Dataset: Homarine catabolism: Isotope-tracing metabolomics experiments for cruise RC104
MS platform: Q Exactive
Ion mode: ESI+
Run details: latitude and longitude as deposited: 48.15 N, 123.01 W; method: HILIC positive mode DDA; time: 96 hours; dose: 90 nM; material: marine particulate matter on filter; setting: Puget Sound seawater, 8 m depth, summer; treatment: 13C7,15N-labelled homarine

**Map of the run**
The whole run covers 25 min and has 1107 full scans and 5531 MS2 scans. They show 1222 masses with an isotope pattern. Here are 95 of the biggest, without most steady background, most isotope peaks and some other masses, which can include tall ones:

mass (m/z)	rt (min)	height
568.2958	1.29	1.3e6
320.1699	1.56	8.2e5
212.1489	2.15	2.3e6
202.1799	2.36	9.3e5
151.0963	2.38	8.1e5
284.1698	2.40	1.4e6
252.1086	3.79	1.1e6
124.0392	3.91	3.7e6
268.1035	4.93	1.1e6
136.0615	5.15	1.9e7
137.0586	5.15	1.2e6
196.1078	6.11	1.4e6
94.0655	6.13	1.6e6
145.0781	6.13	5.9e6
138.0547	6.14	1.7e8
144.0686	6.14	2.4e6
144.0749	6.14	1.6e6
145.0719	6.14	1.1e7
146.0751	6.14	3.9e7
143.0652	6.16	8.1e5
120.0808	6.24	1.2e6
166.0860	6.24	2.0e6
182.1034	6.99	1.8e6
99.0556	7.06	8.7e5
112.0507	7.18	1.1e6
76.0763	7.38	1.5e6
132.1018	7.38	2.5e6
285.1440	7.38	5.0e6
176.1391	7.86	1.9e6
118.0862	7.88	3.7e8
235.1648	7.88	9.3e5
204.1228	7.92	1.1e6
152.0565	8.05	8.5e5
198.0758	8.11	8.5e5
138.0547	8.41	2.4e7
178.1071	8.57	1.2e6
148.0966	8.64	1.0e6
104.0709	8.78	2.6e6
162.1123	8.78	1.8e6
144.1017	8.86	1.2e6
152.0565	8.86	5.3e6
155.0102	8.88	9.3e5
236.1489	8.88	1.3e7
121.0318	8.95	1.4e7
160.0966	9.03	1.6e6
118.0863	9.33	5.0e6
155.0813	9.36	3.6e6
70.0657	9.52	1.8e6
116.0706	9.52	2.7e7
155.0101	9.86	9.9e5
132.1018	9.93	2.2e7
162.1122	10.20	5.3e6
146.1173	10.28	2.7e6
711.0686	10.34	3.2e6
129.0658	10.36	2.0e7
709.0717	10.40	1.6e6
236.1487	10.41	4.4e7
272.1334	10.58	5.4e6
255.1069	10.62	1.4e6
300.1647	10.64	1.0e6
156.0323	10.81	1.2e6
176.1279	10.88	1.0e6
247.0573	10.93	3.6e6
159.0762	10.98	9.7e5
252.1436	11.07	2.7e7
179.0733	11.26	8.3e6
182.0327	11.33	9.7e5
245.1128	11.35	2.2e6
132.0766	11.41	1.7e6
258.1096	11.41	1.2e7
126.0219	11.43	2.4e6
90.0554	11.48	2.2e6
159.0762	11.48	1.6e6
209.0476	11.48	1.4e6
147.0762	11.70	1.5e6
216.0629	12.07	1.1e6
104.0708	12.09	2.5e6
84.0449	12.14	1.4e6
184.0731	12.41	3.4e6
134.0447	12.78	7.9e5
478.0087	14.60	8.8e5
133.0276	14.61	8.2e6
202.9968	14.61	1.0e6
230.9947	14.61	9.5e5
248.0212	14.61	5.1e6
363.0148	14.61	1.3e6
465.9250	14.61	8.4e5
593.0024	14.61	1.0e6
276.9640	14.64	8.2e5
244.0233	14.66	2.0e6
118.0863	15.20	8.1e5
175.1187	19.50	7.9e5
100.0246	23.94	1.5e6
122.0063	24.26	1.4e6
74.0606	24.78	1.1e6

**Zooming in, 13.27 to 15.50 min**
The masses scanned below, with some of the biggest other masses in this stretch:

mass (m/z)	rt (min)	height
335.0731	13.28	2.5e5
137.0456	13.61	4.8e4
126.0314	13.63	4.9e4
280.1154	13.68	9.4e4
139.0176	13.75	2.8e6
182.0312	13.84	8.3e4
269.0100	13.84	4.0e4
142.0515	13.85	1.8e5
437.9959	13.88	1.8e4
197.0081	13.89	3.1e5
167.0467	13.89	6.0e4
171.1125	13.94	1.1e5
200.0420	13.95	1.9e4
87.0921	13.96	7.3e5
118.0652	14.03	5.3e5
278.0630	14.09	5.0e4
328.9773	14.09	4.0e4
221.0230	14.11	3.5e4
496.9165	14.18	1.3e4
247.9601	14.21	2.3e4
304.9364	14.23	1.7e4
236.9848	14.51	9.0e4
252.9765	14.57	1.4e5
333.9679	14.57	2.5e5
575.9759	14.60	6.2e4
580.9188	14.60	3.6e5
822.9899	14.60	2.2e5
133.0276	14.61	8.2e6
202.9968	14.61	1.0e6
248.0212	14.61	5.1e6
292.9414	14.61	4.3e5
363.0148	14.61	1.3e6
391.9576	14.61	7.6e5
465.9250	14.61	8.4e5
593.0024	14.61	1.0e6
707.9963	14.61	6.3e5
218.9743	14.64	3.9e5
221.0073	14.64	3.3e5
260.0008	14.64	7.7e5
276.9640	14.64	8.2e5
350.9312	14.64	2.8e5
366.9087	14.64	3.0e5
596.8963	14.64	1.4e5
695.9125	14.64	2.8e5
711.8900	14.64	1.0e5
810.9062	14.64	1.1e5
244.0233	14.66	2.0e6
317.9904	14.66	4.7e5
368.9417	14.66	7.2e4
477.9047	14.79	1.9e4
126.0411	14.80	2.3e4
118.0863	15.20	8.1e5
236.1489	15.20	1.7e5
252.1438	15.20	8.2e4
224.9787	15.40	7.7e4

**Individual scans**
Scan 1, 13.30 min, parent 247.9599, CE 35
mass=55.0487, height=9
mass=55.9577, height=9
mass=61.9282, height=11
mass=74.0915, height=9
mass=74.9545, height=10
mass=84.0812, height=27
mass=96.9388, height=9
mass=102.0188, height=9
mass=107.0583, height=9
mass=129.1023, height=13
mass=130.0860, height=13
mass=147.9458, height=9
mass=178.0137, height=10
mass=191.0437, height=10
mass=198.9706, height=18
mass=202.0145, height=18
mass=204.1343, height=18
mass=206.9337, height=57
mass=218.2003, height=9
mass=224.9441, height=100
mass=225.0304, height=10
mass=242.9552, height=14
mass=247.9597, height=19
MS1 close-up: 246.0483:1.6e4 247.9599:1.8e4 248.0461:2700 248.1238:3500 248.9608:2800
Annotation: Reads as inorganic or metal-containing ion. A better scan would help confirm this. Confidence 0.78.

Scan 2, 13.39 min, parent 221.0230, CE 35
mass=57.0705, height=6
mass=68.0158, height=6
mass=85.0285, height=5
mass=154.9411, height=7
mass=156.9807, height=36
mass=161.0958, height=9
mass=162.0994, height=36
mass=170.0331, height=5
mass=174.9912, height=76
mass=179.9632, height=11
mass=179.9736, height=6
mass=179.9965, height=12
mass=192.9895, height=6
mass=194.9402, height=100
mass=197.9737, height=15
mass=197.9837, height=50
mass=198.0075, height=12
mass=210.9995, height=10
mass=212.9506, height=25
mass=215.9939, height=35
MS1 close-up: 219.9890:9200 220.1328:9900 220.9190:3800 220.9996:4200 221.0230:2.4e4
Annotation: Reads as inorganic or metal-containing ion. Confidence 0.80.

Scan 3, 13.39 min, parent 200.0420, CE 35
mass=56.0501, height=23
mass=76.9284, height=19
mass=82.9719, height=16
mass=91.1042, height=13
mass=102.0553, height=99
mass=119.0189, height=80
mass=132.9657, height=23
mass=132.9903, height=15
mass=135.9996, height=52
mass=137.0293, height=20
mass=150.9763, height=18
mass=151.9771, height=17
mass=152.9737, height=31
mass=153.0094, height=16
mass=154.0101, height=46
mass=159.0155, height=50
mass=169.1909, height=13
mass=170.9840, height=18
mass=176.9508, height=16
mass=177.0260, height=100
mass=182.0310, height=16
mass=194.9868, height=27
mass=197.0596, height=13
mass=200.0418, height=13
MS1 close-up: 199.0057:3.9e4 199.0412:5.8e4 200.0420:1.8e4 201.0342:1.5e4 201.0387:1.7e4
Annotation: Precursor loses H2O to 182.0310.

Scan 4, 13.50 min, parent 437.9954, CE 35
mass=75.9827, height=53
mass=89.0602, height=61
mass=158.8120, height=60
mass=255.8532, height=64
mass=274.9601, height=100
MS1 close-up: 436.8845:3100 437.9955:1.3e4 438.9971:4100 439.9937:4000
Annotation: Reads as inorganic or metal-containing ion. Confidence 0.65.

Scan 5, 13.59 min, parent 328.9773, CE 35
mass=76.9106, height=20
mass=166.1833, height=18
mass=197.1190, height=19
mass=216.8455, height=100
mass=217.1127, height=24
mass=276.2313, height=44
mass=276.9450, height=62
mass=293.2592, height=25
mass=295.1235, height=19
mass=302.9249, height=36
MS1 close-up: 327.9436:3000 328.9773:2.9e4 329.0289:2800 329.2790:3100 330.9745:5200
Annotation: Reads as inorganic or metal-containing ion. A better scan would help confirm this. Confidence 0.78.

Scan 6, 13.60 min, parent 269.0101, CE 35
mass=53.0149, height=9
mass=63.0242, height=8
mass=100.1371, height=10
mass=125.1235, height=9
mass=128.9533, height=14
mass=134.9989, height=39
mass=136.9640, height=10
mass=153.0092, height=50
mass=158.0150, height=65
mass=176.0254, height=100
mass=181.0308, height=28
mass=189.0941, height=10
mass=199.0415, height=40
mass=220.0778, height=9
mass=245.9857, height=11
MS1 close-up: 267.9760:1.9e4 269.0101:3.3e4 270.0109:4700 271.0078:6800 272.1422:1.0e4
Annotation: Reads as metal adduct ion. Confidence 0.51.

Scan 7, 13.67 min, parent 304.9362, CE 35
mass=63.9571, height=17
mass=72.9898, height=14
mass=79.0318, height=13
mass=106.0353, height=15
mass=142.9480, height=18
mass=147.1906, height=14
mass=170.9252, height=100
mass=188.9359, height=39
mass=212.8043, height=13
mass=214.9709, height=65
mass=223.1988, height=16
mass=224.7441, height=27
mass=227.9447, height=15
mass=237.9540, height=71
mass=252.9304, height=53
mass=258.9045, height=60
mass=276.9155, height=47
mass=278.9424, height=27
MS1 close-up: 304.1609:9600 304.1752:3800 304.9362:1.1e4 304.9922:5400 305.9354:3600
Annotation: Reads as inorganic or metal-containing ion. Confidence 0.80.

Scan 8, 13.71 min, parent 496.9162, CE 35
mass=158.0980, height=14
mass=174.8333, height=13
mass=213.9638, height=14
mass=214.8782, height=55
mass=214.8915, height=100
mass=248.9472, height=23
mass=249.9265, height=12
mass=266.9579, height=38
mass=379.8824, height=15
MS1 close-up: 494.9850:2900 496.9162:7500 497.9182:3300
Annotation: Reads as inorganic or metal-containing ion. A better scan would help confirm this. Confidence 0.78.

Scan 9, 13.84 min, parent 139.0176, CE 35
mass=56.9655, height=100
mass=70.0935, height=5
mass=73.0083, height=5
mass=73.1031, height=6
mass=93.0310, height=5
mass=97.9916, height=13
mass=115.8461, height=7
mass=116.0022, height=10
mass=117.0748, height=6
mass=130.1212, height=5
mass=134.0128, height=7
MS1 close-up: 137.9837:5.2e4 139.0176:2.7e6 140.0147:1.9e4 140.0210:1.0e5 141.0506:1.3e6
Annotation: Reads as inorganic or metal-containing ion. A better scan would help confirm this. Confidence 0.78.

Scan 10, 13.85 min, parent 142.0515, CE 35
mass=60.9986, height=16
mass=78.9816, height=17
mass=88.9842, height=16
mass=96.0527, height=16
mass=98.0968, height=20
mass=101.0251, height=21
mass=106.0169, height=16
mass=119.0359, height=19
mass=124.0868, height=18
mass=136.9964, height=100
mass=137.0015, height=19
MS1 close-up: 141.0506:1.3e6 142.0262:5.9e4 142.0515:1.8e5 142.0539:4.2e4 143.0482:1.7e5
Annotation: Not annotated.

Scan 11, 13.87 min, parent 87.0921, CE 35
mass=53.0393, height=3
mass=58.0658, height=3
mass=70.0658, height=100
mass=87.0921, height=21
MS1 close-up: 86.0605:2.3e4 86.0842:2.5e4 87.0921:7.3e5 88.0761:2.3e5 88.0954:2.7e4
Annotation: C4H11N2+; most likely C4H10N2 as [M+H]+. No structure assigned. Confidence 0.85.
Peaks: 87.0921 C4H11N2+ precursor; 70.0658 C4H8N+ (NH3 lost)
Structure candidates for C4H10N2 [M+H]+, most likely first: 2-methylprop-1-ene-1,1-diamine, CC(C)=C(N)N (11%); 1-imino-2-methylpropan-2-amine, CC(C)(N)C=N (4%); but-3-ene-1,1-diamine, C=CCC(N)N (4%); 2-(methylideneamino)propan-2-amine, C=NC(C)(C)N (4%); pyrrolidin-3-amine, NC1CCNC1 (3%); other (74%)

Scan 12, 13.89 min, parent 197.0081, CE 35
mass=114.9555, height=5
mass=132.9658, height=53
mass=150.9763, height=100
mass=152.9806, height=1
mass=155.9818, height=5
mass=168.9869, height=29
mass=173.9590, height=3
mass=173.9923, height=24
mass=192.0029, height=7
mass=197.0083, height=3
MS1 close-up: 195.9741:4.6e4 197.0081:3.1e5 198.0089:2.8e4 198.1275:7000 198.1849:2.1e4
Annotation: Reads as inorganic or metal-containing ion. Confidence 0.80.

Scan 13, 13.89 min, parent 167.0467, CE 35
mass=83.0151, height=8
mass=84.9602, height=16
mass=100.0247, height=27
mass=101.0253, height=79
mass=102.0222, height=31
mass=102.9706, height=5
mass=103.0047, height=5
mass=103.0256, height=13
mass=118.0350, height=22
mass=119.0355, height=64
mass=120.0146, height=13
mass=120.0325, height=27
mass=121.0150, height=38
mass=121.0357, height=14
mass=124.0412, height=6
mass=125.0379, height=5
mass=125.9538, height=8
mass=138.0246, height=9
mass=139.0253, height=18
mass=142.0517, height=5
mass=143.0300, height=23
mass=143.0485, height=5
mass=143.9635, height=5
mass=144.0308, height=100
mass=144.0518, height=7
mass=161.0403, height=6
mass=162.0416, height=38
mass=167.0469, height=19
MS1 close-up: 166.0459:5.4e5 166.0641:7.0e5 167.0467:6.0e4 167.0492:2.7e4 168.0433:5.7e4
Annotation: Ion formula probably C5H12O4P+. This ion alone may not settle the call. Much of the strong signal is not assigned to this ion. The spectrum may be mixed.

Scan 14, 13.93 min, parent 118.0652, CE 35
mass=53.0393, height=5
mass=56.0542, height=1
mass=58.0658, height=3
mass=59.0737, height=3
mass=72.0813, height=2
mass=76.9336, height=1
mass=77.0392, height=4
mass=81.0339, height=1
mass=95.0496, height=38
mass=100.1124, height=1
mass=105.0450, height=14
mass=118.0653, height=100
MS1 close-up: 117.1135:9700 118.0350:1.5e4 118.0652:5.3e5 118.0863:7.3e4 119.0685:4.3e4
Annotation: Ion formula probably C8H8N+.

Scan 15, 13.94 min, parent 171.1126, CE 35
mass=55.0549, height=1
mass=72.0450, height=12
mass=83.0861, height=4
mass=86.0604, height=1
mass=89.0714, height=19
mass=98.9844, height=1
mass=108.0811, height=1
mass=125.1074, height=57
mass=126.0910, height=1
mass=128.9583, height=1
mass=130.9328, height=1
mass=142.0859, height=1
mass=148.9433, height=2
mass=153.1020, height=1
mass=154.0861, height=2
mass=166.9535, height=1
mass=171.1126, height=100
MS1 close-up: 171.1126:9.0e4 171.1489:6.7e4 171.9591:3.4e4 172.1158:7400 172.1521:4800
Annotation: C8H15N2O2+; most likely C8H14N2O2 as [M+H]+. No structure assigned. Confidence 0.84. Class: Carboxylic acids and derivatives.
Peaks: 171.1126 C8H15N2O2+ precursor; 125.1074 C7H13N2+ (CH2O2 lost); 89.0714 C3H9N2O+ (C5H6O lost); 83.0861 C6H11+ (C2H4N2O2 lost); 72.0450 C3H6NO+ (C5H9NO lost)

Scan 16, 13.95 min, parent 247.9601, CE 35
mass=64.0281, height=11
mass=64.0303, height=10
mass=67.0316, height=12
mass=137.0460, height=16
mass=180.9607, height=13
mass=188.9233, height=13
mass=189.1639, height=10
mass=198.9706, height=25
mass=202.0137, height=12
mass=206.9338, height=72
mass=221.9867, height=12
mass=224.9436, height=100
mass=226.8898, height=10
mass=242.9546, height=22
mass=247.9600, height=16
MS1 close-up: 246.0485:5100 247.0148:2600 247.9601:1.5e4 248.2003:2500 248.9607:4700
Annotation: Reads as inorganic or metal-containing ion. Confidence 0.80.

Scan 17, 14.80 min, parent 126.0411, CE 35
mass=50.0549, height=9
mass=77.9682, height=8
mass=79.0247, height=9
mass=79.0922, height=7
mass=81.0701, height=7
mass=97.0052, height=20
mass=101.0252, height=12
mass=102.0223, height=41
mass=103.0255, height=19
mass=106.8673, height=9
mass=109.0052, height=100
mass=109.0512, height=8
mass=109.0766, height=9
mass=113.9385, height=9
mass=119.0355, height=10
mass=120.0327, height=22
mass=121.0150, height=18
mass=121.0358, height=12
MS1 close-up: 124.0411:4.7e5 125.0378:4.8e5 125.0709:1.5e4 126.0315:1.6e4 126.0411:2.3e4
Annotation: Unknown. The spectrum may be mixed.

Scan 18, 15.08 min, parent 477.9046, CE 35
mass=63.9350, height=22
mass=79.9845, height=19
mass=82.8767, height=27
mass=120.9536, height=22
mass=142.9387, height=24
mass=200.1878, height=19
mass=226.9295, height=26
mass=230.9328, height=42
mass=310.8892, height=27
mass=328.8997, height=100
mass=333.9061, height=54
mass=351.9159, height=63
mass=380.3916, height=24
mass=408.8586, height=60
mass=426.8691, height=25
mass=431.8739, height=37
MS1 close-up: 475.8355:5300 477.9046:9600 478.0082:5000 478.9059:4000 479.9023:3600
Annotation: Reads as inorganic or metal-containing ion. Confidence 0.65.

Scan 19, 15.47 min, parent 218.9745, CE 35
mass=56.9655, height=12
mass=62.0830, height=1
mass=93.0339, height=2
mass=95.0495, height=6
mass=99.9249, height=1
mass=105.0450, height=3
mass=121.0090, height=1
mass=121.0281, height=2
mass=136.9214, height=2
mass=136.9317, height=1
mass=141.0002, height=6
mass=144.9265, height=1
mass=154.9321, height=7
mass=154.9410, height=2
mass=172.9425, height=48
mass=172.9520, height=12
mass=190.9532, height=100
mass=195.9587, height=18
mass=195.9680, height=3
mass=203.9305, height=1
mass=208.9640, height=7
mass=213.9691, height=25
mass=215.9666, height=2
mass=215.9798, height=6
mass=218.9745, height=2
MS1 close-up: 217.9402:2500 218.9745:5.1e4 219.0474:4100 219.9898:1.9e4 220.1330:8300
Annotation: Reads as inorganic or metal-containing ion. Confidence 0.80.

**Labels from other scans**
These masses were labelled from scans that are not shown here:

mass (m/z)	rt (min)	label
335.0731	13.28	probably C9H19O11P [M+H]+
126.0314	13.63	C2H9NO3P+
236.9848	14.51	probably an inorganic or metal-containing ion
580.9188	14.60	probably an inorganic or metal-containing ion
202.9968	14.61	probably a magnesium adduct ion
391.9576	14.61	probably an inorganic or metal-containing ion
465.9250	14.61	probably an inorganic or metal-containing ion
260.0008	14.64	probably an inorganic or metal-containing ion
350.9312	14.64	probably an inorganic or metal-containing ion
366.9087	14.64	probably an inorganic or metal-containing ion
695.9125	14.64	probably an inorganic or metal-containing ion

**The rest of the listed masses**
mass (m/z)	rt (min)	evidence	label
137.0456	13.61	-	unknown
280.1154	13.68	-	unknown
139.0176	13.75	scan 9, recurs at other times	probably an inorganic or metal-containing ion (perhaps background, or a peak's tail)
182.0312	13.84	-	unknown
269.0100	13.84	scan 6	probably a metal adduct ion
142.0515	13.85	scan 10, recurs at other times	unknown (perhaps background, or a peak's tail)
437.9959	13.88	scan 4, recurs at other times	probably an inorganic or metal-containing ion (perhaps background, or a peak's tail)
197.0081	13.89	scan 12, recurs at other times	probably an inorganic or metal-containing ion (perhaps background, or a peak's tail)
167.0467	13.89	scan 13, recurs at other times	tentatively C5H12O4P+ (the spectrum may be mixed) (perhaps background, or a peak's tail)
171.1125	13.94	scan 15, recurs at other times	probably C8H14N2O2 [M+H]+ (perhaps background, or a peak's tail)
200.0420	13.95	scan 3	unknown
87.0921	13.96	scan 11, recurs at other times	probably C4H10N2 [M+H]+ (perhaps background, or a peak's tail)
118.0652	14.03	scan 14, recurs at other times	tentatively C8H8N+ (perhaps background, or a peak's tail)
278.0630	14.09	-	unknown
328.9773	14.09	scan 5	probably an inorganic or metal-containing ion
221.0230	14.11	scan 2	probably an inorganic or metal-containing ion
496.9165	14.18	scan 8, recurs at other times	probably an inorganic or metal-containing ion (perhaps background, or a peak's tail)
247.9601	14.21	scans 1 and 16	probably an inorganic or metal-containing ion
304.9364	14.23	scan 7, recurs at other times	probably an inorganic or metal-containing ion (perhaps background, or a peak's tail)
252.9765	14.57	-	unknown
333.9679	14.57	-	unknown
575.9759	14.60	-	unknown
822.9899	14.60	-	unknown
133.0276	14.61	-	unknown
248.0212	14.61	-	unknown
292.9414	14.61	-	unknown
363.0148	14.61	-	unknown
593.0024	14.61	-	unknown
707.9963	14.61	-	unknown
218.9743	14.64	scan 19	probably an inorganic or metal-containing ion
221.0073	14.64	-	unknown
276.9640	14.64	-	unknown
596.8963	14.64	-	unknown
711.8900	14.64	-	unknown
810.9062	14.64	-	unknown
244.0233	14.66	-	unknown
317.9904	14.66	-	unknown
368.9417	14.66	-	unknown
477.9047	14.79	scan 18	probably an inorganic or metal-containing ion
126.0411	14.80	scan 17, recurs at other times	unknown (perhaps background, or a peak's tail)
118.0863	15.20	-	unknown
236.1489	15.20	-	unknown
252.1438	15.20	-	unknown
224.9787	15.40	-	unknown